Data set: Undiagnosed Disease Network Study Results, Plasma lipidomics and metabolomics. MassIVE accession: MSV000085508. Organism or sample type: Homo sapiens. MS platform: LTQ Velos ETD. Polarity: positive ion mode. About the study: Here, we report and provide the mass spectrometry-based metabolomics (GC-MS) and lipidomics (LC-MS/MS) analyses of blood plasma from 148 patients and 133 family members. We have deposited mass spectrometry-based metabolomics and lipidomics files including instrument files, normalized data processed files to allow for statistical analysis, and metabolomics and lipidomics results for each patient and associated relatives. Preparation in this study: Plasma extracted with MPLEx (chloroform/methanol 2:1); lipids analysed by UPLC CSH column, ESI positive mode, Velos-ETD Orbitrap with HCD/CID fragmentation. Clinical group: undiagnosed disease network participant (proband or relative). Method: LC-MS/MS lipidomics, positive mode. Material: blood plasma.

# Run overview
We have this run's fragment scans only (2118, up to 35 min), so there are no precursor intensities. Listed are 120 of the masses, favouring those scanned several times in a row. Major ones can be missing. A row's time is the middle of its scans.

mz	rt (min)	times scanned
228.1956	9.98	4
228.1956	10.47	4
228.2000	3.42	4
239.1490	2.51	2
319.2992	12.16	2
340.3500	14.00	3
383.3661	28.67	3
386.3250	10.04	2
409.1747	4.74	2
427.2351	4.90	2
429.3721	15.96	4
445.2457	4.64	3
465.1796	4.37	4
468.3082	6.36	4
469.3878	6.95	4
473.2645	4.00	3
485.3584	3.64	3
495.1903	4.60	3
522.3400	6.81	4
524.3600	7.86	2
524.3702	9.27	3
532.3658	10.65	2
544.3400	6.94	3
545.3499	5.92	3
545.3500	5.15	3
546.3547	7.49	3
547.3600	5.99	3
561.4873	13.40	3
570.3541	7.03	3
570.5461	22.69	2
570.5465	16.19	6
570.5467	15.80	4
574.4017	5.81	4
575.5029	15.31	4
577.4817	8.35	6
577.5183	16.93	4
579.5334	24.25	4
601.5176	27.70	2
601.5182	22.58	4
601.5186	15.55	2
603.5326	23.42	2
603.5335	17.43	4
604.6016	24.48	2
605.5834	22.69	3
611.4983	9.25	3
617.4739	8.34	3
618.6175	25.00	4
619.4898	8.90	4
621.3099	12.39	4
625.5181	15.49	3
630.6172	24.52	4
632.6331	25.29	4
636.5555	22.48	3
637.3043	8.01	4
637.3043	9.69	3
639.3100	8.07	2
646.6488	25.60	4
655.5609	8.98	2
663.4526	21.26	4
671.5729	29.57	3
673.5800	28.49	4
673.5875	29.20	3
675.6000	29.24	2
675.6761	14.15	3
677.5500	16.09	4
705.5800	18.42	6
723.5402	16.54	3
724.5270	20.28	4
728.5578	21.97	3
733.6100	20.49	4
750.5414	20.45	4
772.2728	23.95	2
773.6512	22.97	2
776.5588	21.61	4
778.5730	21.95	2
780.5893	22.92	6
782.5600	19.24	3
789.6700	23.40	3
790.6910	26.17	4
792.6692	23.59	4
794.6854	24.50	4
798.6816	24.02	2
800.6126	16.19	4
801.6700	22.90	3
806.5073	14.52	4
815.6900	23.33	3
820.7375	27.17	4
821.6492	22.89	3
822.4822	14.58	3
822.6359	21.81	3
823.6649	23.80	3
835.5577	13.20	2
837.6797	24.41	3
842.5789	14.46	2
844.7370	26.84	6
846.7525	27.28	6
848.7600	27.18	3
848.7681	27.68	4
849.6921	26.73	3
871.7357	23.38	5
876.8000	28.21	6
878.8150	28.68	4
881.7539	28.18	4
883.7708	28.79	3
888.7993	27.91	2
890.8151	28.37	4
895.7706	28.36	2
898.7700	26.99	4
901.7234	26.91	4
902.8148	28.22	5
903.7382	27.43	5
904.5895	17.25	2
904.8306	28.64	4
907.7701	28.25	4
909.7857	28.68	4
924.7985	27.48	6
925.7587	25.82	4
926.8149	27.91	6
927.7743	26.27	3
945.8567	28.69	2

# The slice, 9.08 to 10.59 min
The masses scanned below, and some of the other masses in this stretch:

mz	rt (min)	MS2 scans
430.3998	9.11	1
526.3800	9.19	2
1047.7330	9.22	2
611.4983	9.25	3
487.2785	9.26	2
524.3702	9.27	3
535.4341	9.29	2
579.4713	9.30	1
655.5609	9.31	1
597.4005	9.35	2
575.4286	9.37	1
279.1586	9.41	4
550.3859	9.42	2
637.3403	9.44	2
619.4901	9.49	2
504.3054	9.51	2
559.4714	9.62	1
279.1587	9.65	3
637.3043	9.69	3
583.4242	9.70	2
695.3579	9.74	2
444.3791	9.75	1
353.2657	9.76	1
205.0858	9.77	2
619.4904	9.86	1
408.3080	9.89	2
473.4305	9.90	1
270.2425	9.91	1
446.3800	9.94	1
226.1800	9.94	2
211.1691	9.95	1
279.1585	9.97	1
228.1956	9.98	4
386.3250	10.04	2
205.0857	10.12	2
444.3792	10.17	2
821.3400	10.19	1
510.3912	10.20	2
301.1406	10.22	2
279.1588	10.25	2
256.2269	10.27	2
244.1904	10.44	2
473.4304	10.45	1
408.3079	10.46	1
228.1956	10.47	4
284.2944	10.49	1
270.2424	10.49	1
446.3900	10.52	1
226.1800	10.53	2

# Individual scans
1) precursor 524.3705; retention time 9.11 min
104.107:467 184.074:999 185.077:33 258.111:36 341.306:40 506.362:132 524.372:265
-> Level 3: LPC 18:0 | C26H54NO7P | [M+H]+.
Peaks:
  524.372 = C26H55NO7P+ precursor
  506.362 = C26H53NO6P+
  184.074 = C5H15NO4P+
  104.107 = C5H14NO+

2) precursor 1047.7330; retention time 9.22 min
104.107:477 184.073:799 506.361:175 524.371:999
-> Appears at about the same time as scan 1, and together they fit one molecule, C26H54NO7P, as [M+H]+ there and [2M+H]+ here. That would make the ion C52H109N2O14P2+.
Peaks:
  184.073 = C5H15NO4P+
  104.107 = C5H14NO+

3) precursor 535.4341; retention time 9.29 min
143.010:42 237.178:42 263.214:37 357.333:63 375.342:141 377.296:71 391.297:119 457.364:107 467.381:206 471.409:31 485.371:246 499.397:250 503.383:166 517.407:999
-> Best ion formula, uncertain: C33H59O5+. A better scan would help confirm this. Much of the strong signal is not assigned to this ion.

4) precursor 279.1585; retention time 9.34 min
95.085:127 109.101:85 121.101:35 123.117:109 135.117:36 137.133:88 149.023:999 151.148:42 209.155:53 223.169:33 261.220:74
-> Likely formula C16H22O4 ([M+H]+, ion C16H23O4+). (p = 0.95).
Peaks:
  151.148 = C11H19+
  149.023 = C8H5O3+
  137.133 = C10H17+
  123.117 = C9H15+
  109.101 = C8H13+
  95.085 = C7H11+

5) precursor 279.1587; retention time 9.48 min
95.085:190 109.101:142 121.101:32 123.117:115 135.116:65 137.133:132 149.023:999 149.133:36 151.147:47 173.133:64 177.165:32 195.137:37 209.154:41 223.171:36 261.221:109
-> Likely formula C16H22O4 ([M+H]+, ion C16H23O4+). (p = 0.99). Likely class: Benzene and substituted derivatives.
Peaks:
  209.154 = C13H21O2+
  151.147 = C11H19+
  149.023 = C8H5O3+
  137.133 = C10H17+
  135.116 = C10H15+
  123.117 = C9H15+
  109.101 = C8H13+
  95.085 = C7H11+

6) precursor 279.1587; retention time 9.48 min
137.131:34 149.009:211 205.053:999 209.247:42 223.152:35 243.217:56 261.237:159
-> Ion formula C16H23O4+; adduct and structure open. A better scan would help confirm this. Much of the strong signal is not assigned to this ion.

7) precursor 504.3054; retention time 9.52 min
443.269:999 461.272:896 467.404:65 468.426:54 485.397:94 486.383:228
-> Ion formula C23H48NNaO7P+; adduct and structure open. A better scan would help confirm this. Much of the strong signal is not assigned to this ion.

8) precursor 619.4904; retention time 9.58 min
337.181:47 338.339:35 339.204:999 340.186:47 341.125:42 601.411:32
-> Best ion formula, uncertain: C36H68NaO6+. A better scan would help confirm this. Much of the strong signal is not assigned to this ion.

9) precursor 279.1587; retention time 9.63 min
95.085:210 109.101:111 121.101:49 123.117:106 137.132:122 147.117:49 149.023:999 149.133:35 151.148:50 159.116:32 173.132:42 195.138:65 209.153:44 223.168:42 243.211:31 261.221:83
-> Likely formula C16H22O4 ([M+H]+, ion C16H23O4+). (p = 0.93). Likely class: Benzene and substituted derivatives.
Peaks:
  223.168 = C14H23O2+
  209.153 = C13H21O2+
  195.138 = C12H19O2+
  173.132 = C13H17+
  151.148 = C11H19+
  149.023 = C8H5O3+
  147.117 = C11H15+
  137.132 = C10H17+
  123.117 = C9H15+
  121.101 = C9H13+
  109.101 = C8H13+
  95.085 = C7H11+

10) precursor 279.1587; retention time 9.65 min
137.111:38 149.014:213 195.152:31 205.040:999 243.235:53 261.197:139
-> Ion formula C16H23O4+; adduct and structure open. A better scan would help confirm this. Much of the strong signal is not assigned to this ion.

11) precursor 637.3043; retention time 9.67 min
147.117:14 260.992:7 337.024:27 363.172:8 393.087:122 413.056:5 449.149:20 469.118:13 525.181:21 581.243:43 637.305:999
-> Tentative formulas, best first: C33H51O8P2+ 0.25. Precursor loses C4H8 to 581.243. By mass alone: 147.117 C11H15+.

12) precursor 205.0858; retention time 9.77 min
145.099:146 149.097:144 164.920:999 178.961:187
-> Best ion formula, uncertain: C12H13O3+. A better scan would help confirm this.

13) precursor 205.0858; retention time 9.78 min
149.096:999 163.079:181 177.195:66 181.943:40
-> Best ion formula, uncertain: C12H13O3+. (p = 0.72).
Peaks:
  149.096 = C10H13O+
Structure candidates for C12H12O3 [M+H]+, most likely first:
  4-ethyl-7-methoxycoumarin, CCc1cc(=O)oc2cc(OC)ccc12 (0.31)
  C=C1CC(=O)C2C1CC1C(=O)CC(=O)C12 (0.04)
  not listed (0.65)

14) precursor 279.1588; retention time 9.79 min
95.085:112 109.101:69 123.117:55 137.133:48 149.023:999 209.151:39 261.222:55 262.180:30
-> [M+H]+ of C16H22O4; a weak lead is Dibutyl phthalate, CCCCOC(=O)c1ccccc1C(=O)OCCCC or something close to it. (p = 0.50). Likely class: Benzene and substituted derivatives.
Peaks:
  149.023 = C8H5O3+
  137.133 = C10H17+
  123.117 = C9H15+
  109.101 = C8H13+
  95.085 = C7H11+

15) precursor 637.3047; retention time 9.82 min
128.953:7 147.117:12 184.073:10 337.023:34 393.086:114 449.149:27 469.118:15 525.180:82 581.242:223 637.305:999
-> Tentative formulas, best first: C29H49O15+ 0.89. If right, neutral C29H48O15, [M+H]+. Under C29H49O15+: assigned product ions: 581.242 C25H41O15+, 525.180 C21H33O15+, 469.118 C17H25O15+, 449.149 C15H29O15+, 393.086 C11H21O15+, 147.117 C11H15+. Precursor loses C4H8 to 581.242.

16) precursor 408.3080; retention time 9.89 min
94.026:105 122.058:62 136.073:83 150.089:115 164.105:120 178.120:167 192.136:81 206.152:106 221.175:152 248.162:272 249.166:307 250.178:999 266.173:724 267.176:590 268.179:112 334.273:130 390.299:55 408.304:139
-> Best ion formula, uncertain: C22H43NNaO4+. This ion alone may not settle the call. (p = 0.87).
Peaks:
  408.304 = C22H43NNaO4+ precursor
  390.299 = C22H41NNaO3+
  334.273 = C21H36NO2+
  266.173 = C13H25NNaO3+
  250.178 = C13H25NNaO2+
  248.162 = C13H23NNaO2+
  221.175 = C11H25O4+
  206.152 = C11H21NNaO+
  192.136 = C10H19NNaO+
  178.120 = C9H17NNaO+
  164.105 = C8H15NNaO+
  150.089 = C7H13NNaO+
  136.073 = C6H11NNaO+
  122.058 = C5H9NNaO+
  94.026 = C3H5NNaO+

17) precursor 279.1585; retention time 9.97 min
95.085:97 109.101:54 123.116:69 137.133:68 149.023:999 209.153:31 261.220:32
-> Likely formula C16H22O4 ([M+H]+, ion C16H23O4+). (p = 0.98).
Peaks:
  149.023 = C8H5O3+
  137.133 = C10H17+
  123.116 = C9H15+
  109.101 = C8H13+
  95.085 = C7H11+

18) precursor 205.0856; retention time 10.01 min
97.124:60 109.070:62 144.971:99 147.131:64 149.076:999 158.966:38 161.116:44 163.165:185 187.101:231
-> Best ion formula, uncertain: C12H13O3+. A better scan would help confirm this. Much of the strong signal is not assigned to this ion.

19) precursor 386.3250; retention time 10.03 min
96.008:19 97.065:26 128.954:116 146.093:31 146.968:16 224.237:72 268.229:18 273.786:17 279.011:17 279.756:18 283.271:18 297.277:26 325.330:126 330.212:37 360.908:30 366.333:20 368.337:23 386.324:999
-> Best ion formula, uncertain: C22H44NO4+. A better scan would help confirm this.

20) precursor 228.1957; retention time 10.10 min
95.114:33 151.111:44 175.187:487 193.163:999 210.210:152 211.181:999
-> Ion formula C13H26NO2+; adduct and structure open. A better scan would help confirm this. Much of the strong signal is not assigned to this ion.

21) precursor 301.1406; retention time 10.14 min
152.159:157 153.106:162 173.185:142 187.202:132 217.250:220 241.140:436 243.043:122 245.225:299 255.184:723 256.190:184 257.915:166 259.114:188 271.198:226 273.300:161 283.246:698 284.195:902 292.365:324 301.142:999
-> Ion formula C16H22NaO4+; adduct and structure open. This ion alone may not settle the call. Much of the strong signal is not assigned to this ion.

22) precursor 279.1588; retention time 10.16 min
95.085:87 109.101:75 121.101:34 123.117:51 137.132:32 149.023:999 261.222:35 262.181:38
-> [M+H]+ of C16H22O4; a weak lead is Dibutyl phthalate, CCCCOC(=O)c1ccccc1C(=O)OCCCC or something close to it. (p = 0.51).
Peaks:
  149.023 = C8H5O3+
  123.117 = C9H15+
  109.101 = C8H13+
  95.085 = C7H11+

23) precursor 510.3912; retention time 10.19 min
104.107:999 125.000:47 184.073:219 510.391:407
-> Probably LPC O-18:0, C26H56NO6P, as [M+H]+. (p = 0.75).
Peaks:
  510.391 = C26H57NO6P+ precursor
  184.073 = C5H15NO4P+
  125.000 = C2H6O4P+
  104.107 = C5H14NO+

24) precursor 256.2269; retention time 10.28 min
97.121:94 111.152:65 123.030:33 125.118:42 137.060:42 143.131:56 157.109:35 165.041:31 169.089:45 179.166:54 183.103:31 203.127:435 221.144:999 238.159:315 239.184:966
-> Best ion formula, uncertain: C15H30NO2+. Much of the strong signal is not assigned to this ion.

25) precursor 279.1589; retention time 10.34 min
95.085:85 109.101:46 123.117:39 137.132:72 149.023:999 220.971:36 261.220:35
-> [M+H]+ of C16H22O4; a weak lead is Dibutyl phthalate, CCCCOC(=O)c1ccccc1C(=O)OCCCC or something close to it. (p = 0.51).
Peaks:
  149.023 = C8H5O3+
  137.132 = C10H17+
  109.101 = C8H13+
  95.085 = C7H11+

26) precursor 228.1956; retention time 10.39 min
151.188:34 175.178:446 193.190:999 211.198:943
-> Best ion formula, uncertain: C13H26NO2+. A better scan would help confirm this. Much of the strong signal is not assigned to this ion.

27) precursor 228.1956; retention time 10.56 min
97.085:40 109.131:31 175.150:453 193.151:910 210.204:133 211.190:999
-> Ion formula C13H26NO2+; adduct and structure open. A better scan would help confirm this. Much of the strong signal is not assigned to this ion.

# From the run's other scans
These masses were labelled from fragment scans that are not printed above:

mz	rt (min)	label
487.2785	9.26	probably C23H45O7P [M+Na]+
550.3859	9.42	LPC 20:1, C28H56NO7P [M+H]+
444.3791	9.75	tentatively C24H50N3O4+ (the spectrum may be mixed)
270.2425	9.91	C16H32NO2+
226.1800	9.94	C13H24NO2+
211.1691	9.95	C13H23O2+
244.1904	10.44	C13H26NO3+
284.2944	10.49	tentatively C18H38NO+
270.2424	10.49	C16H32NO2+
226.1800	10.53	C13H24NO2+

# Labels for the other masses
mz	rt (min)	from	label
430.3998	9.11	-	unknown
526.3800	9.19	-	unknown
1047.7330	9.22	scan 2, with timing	probably [2M+H]+ of the molecule that gives 524.3702 (LPC 18:0)
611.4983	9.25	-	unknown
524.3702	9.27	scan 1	LPC 18:0, C26H54NO7P [M+H]+
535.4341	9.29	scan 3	tentatively C33H59O5+ (the spectrum may be mixed)
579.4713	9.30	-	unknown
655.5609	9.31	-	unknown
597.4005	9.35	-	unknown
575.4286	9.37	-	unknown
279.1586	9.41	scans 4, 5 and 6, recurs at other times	probably C16H22O4 [M+H]+ (perhaps background, or a peak's tail)
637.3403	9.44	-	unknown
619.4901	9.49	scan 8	tentatively C36H68NaO6+ (the spectrum may be mixed)
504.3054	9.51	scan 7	probably C23H48NNaO7P+ (the spectrum may be mixed)
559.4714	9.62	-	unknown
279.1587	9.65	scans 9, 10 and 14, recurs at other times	tentatively Dibutyl phthalate or an isomer, C16H22O4 [M+H]+, usually a lab contaminant (perhaps background, or a peak's tail)
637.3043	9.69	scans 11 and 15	unknown
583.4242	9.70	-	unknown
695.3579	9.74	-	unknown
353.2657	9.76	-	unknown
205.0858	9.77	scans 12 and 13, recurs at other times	tentatively C12H13O3+ (perhaps background, or a peak's tail)
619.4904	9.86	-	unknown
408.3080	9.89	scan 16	tentatively C22H43NNaO4+
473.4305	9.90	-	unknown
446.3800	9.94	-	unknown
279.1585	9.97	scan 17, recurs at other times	probably C16H22O4 [M+H]+ (perhaps background, or a peak's tail)
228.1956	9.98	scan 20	probably C13H26NO2+ (the spectrum may be mixed)
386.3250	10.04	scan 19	tentatively C22H44NO4+
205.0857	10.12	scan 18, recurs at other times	tentatively C12H13O3+ (the spectrum may be mixed) (perhaps background, or a peak's tail)
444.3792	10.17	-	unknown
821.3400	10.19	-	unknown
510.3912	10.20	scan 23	likely LPC O-18:0, C26H56NO6P [M+H]+
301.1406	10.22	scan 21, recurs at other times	probably C16H22NaO4+ (the spectrum may be mixed) (perhaps background, or a peak's tail)
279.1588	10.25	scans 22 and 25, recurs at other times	tentatively Dibutyl phthalate or an isomer, C16H22O4 [M+H]+, usually a lab contaminant (perhaps background, or a peak's tail)
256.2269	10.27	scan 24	tentatively C15H30NO2+ (the spectrum may be mixed)
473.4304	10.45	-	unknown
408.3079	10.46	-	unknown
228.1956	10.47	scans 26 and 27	tentatively C13H26NO2+ (the spectrum may be mixed)
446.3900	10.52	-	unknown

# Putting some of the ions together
- At 9.27 min, 2 masses probably come from one molecule, LPC 18:0 (C26H54NO7P): 524.3702 [M+H]+ and 1047.7330 [2M+H]+.